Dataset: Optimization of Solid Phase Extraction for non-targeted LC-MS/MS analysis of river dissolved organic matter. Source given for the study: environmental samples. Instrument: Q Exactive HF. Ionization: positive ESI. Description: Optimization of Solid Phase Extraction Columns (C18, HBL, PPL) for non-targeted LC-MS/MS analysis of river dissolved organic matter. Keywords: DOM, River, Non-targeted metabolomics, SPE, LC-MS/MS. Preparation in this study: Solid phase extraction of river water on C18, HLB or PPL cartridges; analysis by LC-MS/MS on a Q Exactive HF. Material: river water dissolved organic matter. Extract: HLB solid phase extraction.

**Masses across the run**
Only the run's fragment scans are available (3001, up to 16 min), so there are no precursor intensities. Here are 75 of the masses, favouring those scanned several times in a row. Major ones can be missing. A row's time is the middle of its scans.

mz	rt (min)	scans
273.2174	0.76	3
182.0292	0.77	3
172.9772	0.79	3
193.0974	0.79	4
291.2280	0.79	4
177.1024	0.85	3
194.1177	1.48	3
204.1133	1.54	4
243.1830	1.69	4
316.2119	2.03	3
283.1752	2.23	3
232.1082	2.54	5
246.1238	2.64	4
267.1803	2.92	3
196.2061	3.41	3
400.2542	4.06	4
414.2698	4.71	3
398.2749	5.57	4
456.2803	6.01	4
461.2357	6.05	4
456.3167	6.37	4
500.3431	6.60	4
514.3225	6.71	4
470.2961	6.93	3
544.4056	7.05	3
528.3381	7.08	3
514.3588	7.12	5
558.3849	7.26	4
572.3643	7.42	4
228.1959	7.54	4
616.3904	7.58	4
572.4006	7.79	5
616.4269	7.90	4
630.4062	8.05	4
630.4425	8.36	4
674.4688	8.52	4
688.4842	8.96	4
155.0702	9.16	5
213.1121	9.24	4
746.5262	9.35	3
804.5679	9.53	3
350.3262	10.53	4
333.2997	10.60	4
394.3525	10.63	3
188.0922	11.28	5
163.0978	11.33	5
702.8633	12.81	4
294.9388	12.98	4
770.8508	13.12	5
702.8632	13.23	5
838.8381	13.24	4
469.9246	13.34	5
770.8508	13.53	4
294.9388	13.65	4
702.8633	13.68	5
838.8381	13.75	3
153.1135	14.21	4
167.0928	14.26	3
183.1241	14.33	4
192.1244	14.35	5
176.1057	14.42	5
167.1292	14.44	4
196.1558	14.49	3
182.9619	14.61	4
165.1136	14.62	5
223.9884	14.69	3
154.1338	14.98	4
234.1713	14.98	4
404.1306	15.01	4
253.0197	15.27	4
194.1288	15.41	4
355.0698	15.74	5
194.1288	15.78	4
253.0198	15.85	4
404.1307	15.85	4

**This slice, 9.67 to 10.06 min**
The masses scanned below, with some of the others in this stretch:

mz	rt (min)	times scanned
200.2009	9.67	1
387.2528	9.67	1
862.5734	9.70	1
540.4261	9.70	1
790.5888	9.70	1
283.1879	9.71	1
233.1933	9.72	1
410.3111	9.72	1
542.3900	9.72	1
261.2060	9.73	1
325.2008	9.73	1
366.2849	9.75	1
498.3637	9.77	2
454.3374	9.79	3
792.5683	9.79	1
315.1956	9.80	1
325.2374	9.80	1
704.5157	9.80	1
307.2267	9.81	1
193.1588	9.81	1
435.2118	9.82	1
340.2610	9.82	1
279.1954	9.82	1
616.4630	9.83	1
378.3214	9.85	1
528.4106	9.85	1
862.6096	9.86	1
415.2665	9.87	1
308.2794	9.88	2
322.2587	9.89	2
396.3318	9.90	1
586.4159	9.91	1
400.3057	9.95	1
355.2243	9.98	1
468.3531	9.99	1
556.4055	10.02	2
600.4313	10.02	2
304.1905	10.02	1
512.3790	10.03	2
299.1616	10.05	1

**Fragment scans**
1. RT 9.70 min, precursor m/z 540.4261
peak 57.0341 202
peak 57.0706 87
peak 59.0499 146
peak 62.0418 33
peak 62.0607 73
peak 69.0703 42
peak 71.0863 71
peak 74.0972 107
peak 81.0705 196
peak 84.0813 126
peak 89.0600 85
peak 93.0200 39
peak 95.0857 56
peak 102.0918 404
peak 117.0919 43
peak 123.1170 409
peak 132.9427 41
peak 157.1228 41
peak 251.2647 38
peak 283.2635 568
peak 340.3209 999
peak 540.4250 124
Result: Ion C31H58NO6+, likely [M+H]+ of C31H57NO6; structure open. (p = 0.93). Class: Fatty Acyls.
Structure candidates for C31H57NO6 [M+H]+, most likely first: CCCCCCCCCCCCCCCC(=O)OCCN1C(C)(C)CC(OC(=O)CCC(=O)O)CC1(C)C (in silico) 0.23; something else 0.77
Peak formulas, by exact mass: 57.0341 C3H5O+; 57.0706 C4H9+; 59.0499 C3H7O+; 62.0607 C2H8NO+; 69.0703 C5H9+; 71.0863 C5H11+; 74.0972 C4H12N+; 81.0705 C6H9+; 84.0813 C5H10N+; 95.0857 C7H11+; 102.0918 C5H12NO+; 117.0919 C6H13O2+; 123.1170 C9H15+; 157.1228 C9H17O2+; 283.2635 C18H35O2+; 340.3209 C21H42NO2+; 540.4250 precursor

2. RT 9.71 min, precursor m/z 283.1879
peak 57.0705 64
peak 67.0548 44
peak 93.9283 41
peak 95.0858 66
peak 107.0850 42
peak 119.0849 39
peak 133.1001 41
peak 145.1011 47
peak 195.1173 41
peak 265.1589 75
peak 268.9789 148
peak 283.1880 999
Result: Composition C14H28NaO4+; not identified further. Another ion of the same compound would help confirm this.

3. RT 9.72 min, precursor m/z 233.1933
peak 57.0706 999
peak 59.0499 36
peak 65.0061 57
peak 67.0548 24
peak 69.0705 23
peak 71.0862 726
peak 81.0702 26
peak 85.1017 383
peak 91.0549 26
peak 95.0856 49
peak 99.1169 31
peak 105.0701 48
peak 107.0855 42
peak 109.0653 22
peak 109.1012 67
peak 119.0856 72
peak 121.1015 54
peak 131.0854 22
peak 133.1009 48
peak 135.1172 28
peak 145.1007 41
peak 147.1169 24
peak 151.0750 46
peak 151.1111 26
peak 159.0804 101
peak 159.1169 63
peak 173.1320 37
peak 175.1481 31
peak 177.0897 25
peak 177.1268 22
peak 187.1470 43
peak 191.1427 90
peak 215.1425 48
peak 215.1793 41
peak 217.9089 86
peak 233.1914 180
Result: Ion C13H29OS+, likely [M+H]+ of C13H28OS; structure open. (p = 0.91).
Structure candidates for C13H28OS [M+H]+, most likely first: 1-methylsulfinyldodecane, CCCCCCCCCCCCS(C)=O 0.47; something else 0.53
Peak formulas, by exact mass: 57.0706 C4H9+ (C9H20OS lost); 65.0061 CH5OS+ (C12H24 lost); 71.0862 C5H11+ (C8H18OS lost); 85.1017 C6H13+ (C7H16OS lost); 95.0856 C7H11+; 109.1012 C8H13+; 233.1914 precursor

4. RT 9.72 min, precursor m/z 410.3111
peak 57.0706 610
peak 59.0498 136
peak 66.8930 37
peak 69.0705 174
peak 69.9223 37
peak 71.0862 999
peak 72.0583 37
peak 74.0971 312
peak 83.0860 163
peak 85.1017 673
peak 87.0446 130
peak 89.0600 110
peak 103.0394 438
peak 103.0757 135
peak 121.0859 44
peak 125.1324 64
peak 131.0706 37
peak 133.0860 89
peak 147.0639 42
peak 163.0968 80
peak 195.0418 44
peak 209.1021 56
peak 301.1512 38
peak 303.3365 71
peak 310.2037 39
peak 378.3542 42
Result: Composition C20H44NO7+; not identified further. (p = 0.94).
Peak formulas, by exact mass: 57.0706 C4H9+; 59.0498 C3H7O+; 69.0705 C5H9+; 71.0862 C5H11+; 83.0860 C6H11+; 85.1017 C6H13+; 87.0446 C4H7O2+; 89.0600 C4H9O2+; 103.0394 C4H7O3+; 103.0757 C5H11O2+; 121.0859 C5H13O3+; 125.1324 C9H17+; 133.0860 C6H13O3+; 163.0968 C7H15O4+; 209.1021 C8H17O6+

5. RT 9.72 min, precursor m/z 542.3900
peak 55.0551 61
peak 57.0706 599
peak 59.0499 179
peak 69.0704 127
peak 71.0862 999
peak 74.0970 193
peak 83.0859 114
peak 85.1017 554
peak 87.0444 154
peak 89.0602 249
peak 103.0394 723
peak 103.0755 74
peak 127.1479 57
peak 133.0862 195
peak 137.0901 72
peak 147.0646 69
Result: Ion C26H56NO10+, likely [M+NH4]+ of C26H52O10; structure open. (p = 0.98). Class: Carboxylic acids and derivatives.
Structure candidates for C26H52O10 [M+NH4]+, most likely first: CCCCCCCCCCOCCOCCOCCOCCOCCOCCOCCOCC(=O)O 0.50; CCCCCCOCCOCCOCCOCCOCCOCCOCCOCC(=O)OC(C)(C)C 0.18; something else 0.32
Peak formulas, by exact mass: 55.0551 C4H7+; 57.0706 C4H9+; 59.0499 C3H7O+; 69.0704 C5H9+; 71.0862 C5H11+; 83.0859 C6H11+; 85.1017 C6H13+; 87.0444 C4H7O2+; 89.0602 C4H9O2+; 103.0394 C4H7O3+; 103.0755 C5H11O2+; 127.1479 C9H19+; 133.0862 C6H13O3+; 147.0646 C6H11O4+

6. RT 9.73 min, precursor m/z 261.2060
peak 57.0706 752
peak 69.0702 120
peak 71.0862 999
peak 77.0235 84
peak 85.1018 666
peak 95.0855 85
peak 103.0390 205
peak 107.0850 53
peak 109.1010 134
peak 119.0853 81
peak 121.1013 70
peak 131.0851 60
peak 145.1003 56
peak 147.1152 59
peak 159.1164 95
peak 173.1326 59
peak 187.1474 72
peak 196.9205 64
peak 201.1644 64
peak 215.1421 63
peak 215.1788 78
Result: Ion C14H29O4+, likely [M+H]+ of C14H28O4; structure open. (p = 0.99).
Peak formulas, by exact mass: 57.0706 C4H9+; 69.0702 C5H9+ (C9H20O4 lost); 71.0862 C5H11+ (C9H18O4 lost); 77.0235 C2H5O3+ (C12H24O lost); 85.1018 C6H13+ (C8H16O4 lost); 95.0855 C7H11+; 103.0390 C4H7O3+ (C10H22O lost); 107.0850 C8H11+; 109.1010 C8H13+; 119.0853 C9H11+; 121.1013 C9H13+; 131.0851 C10H11+; 159.1164 C12H15+; 173.1326 C13H17+

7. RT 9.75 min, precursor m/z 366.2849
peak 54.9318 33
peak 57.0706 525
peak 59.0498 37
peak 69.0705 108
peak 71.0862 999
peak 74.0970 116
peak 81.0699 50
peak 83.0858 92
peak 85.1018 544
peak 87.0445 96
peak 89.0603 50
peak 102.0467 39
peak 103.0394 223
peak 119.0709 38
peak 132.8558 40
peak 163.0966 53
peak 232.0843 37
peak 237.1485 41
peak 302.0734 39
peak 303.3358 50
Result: Ion C18H40NO6+, likely [M+NH4]+ of C18H36O6; structure open. (p = 0.94).
Structure candidates for C18H36O6 [M+NH4]+, most likely first: 2-[2-[2-(2-decoxyethoxy)ethoxy]ethoxy]acetic acid, CCCCCCCCCCOCCOCCOCCOCC(=O)O 0.29; something else 0.71
Peak formulas, by exact mass: 57.0706 C4H9+; 69.0705 C5H9+; 71.0862 C5H11+; 81.0699 C6H9+; 83.0858 C6H11+; 85.1018 C6H13+; 87.0445 C4H7O2+; 89.0603 C4H9O2+; 103.0394 C4H7O3+; 163.0966 C7H15O4+

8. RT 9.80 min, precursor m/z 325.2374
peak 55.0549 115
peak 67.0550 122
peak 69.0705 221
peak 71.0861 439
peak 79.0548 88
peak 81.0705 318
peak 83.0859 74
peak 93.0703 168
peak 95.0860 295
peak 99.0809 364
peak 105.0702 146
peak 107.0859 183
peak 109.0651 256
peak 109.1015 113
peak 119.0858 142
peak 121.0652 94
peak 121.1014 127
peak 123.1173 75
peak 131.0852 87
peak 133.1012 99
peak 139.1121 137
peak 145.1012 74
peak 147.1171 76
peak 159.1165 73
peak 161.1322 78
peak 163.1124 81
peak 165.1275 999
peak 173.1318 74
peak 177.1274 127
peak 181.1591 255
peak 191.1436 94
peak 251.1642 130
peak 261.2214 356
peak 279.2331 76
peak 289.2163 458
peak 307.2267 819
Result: Ion C19H33O4+, likely [M+H]+ of C19H32O4; structure open. (p = 0.94).
Peak formulas, by exact mass: 55.0549 C4H7+; 67.0550 C5H7+; 69.0705 C5H9+; 71.0861 C5H11+; 79.0548 C6H7+; 81.0705 C6H9+; 83.0859 C6H11+; 93.0703 C7H9+; 95.0860 C7H11+; 99.0809 C6H11O+; 105.0702 C8H9+; 107.0859 C8H11+; 109.0651 C7H9O+; 109.1015 C8H13+; 119.0858 C9H11+; 121.0652 C8H9O+; 121.1014 C9H13+; 123.1173 C9H15+; 131.0852 C10H11+; 133.1012 C10H13+ (C9H20O4 lost); 139.1121 C9H15O+ (C10H18O3 lost); 145.1012 C11H13+; 147.1171 C11H15+ (C8H18O4 lost); 159.1165 C12H15+; 161.1322 C12H17+ (C7H16O4 lost); 163.1124 C11H15O+ (C8H18O3 lost); 165.1275 C11H17O+ (C8H16O3 lost); 173.1318 C13H17+; 177.1274 C12H17O+ (C7H16O3 lost); 181.1591 C12H21O+ (C7H12O3 lost); 191.1436 C13H19O+ (C6H14O3 lost); 251.1642 C15H23O3+ (C4H10O lost); 261.2214 C18H29O+ (CH2O2 + H2O lost); 279.2331 C18H31O2+ (CH2O2 lost); 289.2163 C19H29O2+ (2 H2O lost); 307.2267 C19H31O3+ (H2O lost)

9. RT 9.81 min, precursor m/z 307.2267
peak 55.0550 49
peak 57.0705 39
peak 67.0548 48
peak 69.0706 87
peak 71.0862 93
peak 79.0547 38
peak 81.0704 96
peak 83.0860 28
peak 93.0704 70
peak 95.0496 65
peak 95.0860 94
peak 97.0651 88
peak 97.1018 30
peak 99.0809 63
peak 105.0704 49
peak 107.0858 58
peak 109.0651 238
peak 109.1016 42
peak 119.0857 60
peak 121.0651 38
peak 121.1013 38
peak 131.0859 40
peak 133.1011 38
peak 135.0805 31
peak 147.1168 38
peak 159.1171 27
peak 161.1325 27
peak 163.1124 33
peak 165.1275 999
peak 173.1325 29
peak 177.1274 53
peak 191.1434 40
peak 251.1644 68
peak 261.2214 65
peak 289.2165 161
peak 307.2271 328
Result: Comes out with scan 8, and the two masses fit one molecule, C19H32O4, as [M+H]+ there and [M+H-H2O]+ here. That would make the ion C19H31O3+.
Peak formulas, by exact mass: 55.0550 C4H7+; 67.0548 C5H7+; 69.0706 C5H9+; 71.0862 C5H11+; 81.0704 C6H9+; 93.0704 C7H9+; 95.0496 C6H7O+; 95.0860 C7H11+; 97.0651 C6H9O+; 99.0809 C6H11O+; 105.0704 C8H9+; 107.0858 C8H11+; 109.0651 C7H9O+ (C12H22O2 lost); 109.1016 C8H13+ (C11H18O3 lost); 119.0857 C9H11+ (C10H20O3 lost); 131.0859 C10H11+ (C9H20O3 lost); 165.1275 C11H17O+ (C8H14O2 lost); 177.1274 C12H17O+ (C7H14O2 lost); 251.1644 C15H23O3+ (C4H8 lost); 261.2214 C18H29O+ (CH2O2 lost); 289.2165 C19H29O2+ (H2O lost); 307.2271 precursor

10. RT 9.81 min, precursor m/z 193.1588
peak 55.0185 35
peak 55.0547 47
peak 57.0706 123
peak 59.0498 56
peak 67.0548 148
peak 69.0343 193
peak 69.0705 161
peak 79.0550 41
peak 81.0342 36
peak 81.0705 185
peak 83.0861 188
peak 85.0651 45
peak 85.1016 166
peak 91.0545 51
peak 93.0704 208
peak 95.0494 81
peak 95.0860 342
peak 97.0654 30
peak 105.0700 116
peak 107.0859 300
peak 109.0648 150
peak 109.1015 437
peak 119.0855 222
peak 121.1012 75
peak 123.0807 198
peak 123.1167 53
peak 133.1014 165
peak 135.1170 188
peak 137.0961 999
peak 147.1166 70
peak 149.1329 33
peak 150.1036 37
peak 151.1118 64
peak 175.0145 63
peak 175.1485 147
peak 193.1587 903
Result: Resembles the [M+H-H2O]+ spectrum of 2,4,7,9-Tetramethyl-5-decyne-4,7-diol (CC(C)CC(C)(O)C#CC(C)(O)CC(C)C, m/z 209.1900); the precursor differs by -CH4. That gives C13H21O+. Treat the relationship as a lead only.
Peak formulas, by exact mass: 55.0547 C4H7+ (C9H14O lost); 57.0706 C4H9+ (C9H12O lost); 59.0498 C3H7O+ (C10H14 lost); 67.0548 C5H7+ (C8H14O lost); 69.0343 C4H5O+ (C9H16 lost); 69.0705 C5H9+ (C8H12O lost); 79.0550 C6H7+ (C7H14O lost); 81.0342 C5H5O+ (C8H16 lost); 81.0705 C6H9+ (C7H12O lost); 83.0861 C6H11+ (C7H10O lost); 85.0651 C5H9O+ (C8H12 lost); 85.1016 C6H13+ (C7H8O lost); 91.0545 C7H7+ (C6H14O lost); 93.0704 C7H9+ (C6H12O lost); 95.0494 C6H7O+ (C7H14 lost); 95.0860 C7H11+ (C6H10O lost); 97.0654 C6H9O+ (C7H12 lost); 105.0700 C8H9+ (C5H12O lost); 107.0859 C8H11+ (C5H10O lost); 109.0648 C7H9O+ (C6H12 lost); 109.1015 C8H13+ (C5H8O lost); 119.0855 C9H11+ (C4H10O lost); 121.1012 C9H13+ (C4H8O lost); 123.0807 C8H11O+ (C5H10 lost); 123.1167 C9H15+ (C4H6O lost); 133.1014 C10H13+ (C3H8O lost); 135.1170 C10H15+ (C3H6O lost); 137.0961 C9H13O+ (C4H8 lost); 149.1329 C11H17+ (C2H4O lost); 151.1118 C10H15O+ (C3H6 lost); 175.1485 C13H19+ (H2O lost); 193.1587 precursor

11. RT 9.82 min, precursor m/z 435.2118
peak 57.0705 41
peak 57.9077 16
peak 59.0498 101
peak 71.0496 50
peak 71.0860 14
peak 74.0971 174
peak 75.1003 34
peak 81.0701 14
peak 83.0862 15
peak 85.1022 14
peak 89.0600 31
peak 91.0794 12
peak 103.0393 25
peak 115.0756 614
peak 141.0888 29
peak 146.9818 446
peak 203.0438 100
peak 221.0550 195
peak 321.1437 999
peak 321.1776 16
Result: Ion C18H37NaO8P+, likely [M+Na]+ of C18H37O8P; structure open. (p = 0.96).
Structure candidates for C18H37O8P [M+Na]+, most likely first: bis(2-butoxyethyl) 2-(4-oxobutoxy)ethyl phosphate, CCCCOCCOP(=O)(OCCOCCCC)OCCOCCCC=O 0.11; CCCCOCCOP(=O)(OCCOCCCC)OCCOC(=O)CCC (in silico) 0.08; CCCCOCCOP(=O)(OCCOCCCC)OCCOC(=O)C(C)C (in silico) 0.03; something else 0.78
Peak formulas, by exact mass: 57.0705 C4H9+; 59.0498 C3H7O+; 71.0496 C4H7O+; 115.0756 C6H11O2+; 146.9818 C2H5NaO4P+; 203.0438 C6H13NaO4P+; 221.0550 C6H15NaO5P+; 321.1437 C12H27NaO6P+ (C6H10O2 lost)

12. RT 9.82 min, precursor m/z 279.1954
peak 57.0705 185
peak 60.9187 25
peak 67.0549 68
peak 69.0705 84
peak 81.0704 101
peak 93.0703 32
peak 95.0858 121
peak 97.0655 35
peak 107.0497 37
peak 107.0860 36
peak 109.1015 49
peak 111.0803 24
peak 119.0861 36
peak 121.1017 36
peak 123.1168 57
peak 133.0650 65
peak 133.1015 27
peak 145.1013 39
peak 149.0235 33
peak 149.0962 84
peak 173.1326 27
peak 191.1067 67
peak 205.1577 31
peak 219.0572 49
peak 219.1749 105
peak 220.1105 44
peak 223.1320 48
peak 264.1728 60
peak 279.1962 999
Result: Composition C17H27O3+; not identified further. (p = 1.00).
Peak formulas, by exact mass: 57.0705 C4H9+; 67.0549 C5H7+; 69.0705 C5H9+; 81.0704 C6H9+ (C11H18O3 lost); 93.0703 C7H9+ (C10H18O3 lost); 95.0858 C7H11+ (C10H16O3 lost); 97.0655 C6H9O+ (C11H18O2 lost); 107.0497 C7H7O+ (C10H20O2 lost); 107.0860 C8H11+ (C9H16O3 lost); 109.1015 C8H13+ (C9H14O3 lost); 111.0803 C7H11O+ (C10H16O2 lost); 119.0861 C9H11+ (C8H16O3 lost); 121.1017 C9H13+ (C8H14O3 lost); 123.1168 C9H15+ (C8H12O3 lost); 133.0650 C9H9O+ (C8H18O2 lost); 133.1015 C10H13+ (C7H14O3 lost); 145.1013 C11H13+ (C6H14O3 lost); 149.0962 C10H13O+ (C7H14O2 lost); 173.1326 C13H17+ (C4H10O3 lost); 191.1067 C12H15O2+ (C5H12O lost); 219.1749 C15H23O+ (C2H4O2 lost); 264.1728 C16H24O3+•; 279.1962 precursor

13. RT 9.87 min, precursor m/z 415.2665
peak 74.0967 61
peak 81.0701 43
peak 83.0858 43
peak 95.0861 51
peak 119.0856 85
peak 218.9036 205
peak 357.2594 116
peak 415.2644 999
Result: By mass alone: 119.0856 C9H11+, 95.0861 C7H11+, 83.0858 C6H11+, 81.0701 C6H9+, 74.0967 C4H12N+. No formula scored well. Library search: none.

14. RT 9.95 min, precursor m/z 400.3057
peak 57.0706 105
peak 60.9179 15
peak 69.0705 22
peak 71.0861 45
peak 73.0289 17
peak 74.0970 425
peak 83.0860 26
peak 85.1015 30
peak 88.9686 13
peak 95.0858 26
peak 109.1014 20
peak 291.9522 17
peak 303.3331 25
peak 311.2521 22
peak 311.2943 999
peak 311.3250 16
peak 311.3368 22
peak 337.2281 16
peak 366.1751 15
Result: Tentative composition C22H42NO5+. (p = 0.83).
Structure candidates for C22H41NO5 [M+H]+, most likely first: 2-[carboxymethyl(octadecanoyl)amino]acetic acid, CCCCCCCCCCCCCCCCCC(=O)N(CC(=O)O)CC(=O)O 0.24; something else 0.76
Peak formulas, by exact mass: 57.0706 C4H9+; 71.0861 C5H11+; 74.0970 C4H12N+; 311.2943 C20H39O2+ (C2H3NO3 lost)

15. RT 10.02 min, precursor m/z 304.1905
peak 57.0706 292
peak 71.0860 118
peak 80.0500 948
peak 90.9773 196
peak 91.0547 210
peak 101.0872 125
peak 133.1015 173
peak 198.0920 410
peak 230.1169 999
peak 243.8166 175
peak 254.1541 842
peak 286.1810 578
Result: Tentative composition C18H26NO3+. This spectrum alone may not be enough to confirm it. (p = 0.65).
Peak formulas, by exact mass: 57.0706 C4H9+; 71.0860 C5H11+; 80.0500 C5H6N+; 91.0547 C7H7+; 133.1015 C10H13+ (C8H13NO3 lost); 254.1541 C17H20NO+; 286.1810 C18H24NO2+ (H2O lost)

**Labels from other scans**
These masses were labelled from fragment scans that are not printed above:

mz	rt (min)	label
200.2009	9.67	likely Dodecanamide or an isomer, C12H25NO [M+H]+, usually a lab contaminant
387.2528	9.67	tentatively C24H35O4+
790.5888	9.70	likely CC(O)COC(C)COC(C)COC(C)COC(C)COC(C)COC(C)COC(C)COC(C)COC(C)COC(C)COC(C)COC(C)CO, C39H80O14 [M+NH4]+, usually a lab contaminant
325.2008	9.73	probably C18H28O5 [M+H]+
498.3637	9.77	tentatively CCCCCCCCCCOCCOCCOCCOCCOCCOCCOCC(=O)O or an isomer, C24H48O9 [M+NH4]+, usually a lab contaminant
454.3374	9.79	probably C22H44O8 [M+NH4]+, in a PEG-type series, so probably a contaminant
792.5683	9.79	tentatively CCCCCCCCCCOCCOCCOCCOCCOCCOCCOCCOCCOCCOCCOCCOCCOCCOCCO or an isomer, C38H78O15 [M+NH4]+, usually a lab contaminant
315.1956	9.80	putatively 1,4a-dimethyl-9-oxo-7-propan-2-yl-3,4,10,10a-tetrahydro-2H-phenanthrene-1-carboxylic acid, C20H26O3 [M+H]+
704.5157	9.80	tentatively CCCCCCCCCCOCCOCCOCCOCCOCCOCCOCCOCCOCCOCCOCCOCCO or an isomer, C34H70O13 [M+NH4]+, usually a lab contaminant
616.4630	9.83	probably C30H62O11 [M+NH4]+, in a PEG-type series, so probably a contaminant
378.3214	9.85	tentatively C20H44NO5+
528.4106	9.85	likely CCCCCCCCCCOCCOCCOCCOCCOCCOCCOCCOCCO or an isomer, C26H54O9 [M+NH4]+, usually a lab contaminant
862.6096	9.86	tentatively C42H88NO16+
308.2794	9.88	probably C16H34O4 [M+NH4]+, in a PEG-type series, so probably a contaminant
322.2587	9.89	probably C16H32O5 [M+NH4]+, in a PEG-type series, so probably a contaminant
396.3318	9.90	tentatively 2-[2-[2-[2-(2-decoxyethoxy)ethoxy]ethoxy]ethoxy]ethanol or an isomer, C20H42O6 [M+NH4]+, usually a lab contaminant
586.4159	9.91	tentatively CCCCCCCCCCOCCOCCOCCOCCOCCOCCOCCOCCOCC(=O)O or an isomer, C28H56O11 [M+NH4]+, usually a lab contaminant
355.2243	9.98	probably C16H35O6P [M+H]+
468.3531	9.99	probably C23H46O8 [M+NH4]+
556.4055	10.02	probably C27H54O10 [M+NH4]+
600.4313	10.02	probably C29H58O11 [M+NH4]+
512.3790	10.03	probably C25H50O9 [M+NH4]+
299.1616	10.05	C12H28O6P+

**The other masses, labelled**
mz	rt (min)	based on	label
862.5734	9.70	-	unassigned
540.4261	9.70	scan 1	probably C31H57NO6 [M+H]+
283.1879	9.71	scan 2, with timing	probably [M+Na]+ of the molecule that gives 261.2060 (C14H28O4)
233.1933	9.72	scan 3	probably C13H28OS [M+H]+
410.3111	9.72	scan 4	C20H44NO7+, in a PEG-type series, so probably a contaminant
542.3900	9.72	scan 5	probably C26H52O10 [M+NH4]+, in a PEG-type series, so probably a contaminant
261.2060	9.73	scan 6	probably C14H28O4 [M+H]+
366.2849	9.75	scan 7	probably C18H36O6 [M+NH4]+, in a PEG-type series, so probably a contaminant
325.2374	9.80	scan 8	probably C19H32O4 [M+H]+
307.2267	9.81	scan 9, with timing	probably [M+H-H2O]+ of the molecule that gives 325.2374 (C19H32O4)
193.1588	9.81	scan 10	C13H21O+
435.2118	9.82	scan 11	probably C18H37O8P [M+Na]+
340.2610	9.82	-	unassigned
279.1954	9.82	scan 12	C17H27O3+
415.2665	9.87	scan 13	unassigned
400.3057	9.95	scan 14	tentatively C22H42NO5+
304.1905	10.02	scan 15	tentatively C18H26NO3+

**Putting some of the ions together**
- At 9.73 min, 2 masses probably come from one molecule, C14H28O4: 261.2060 [M+H]+ and 283.1879 [M+Na]+.
- At 9.80 min, 2 masses probably come from one molecule, C19H32O4: 325.2374 [M+H]+ and 307.2267 [M+H-H2O]+.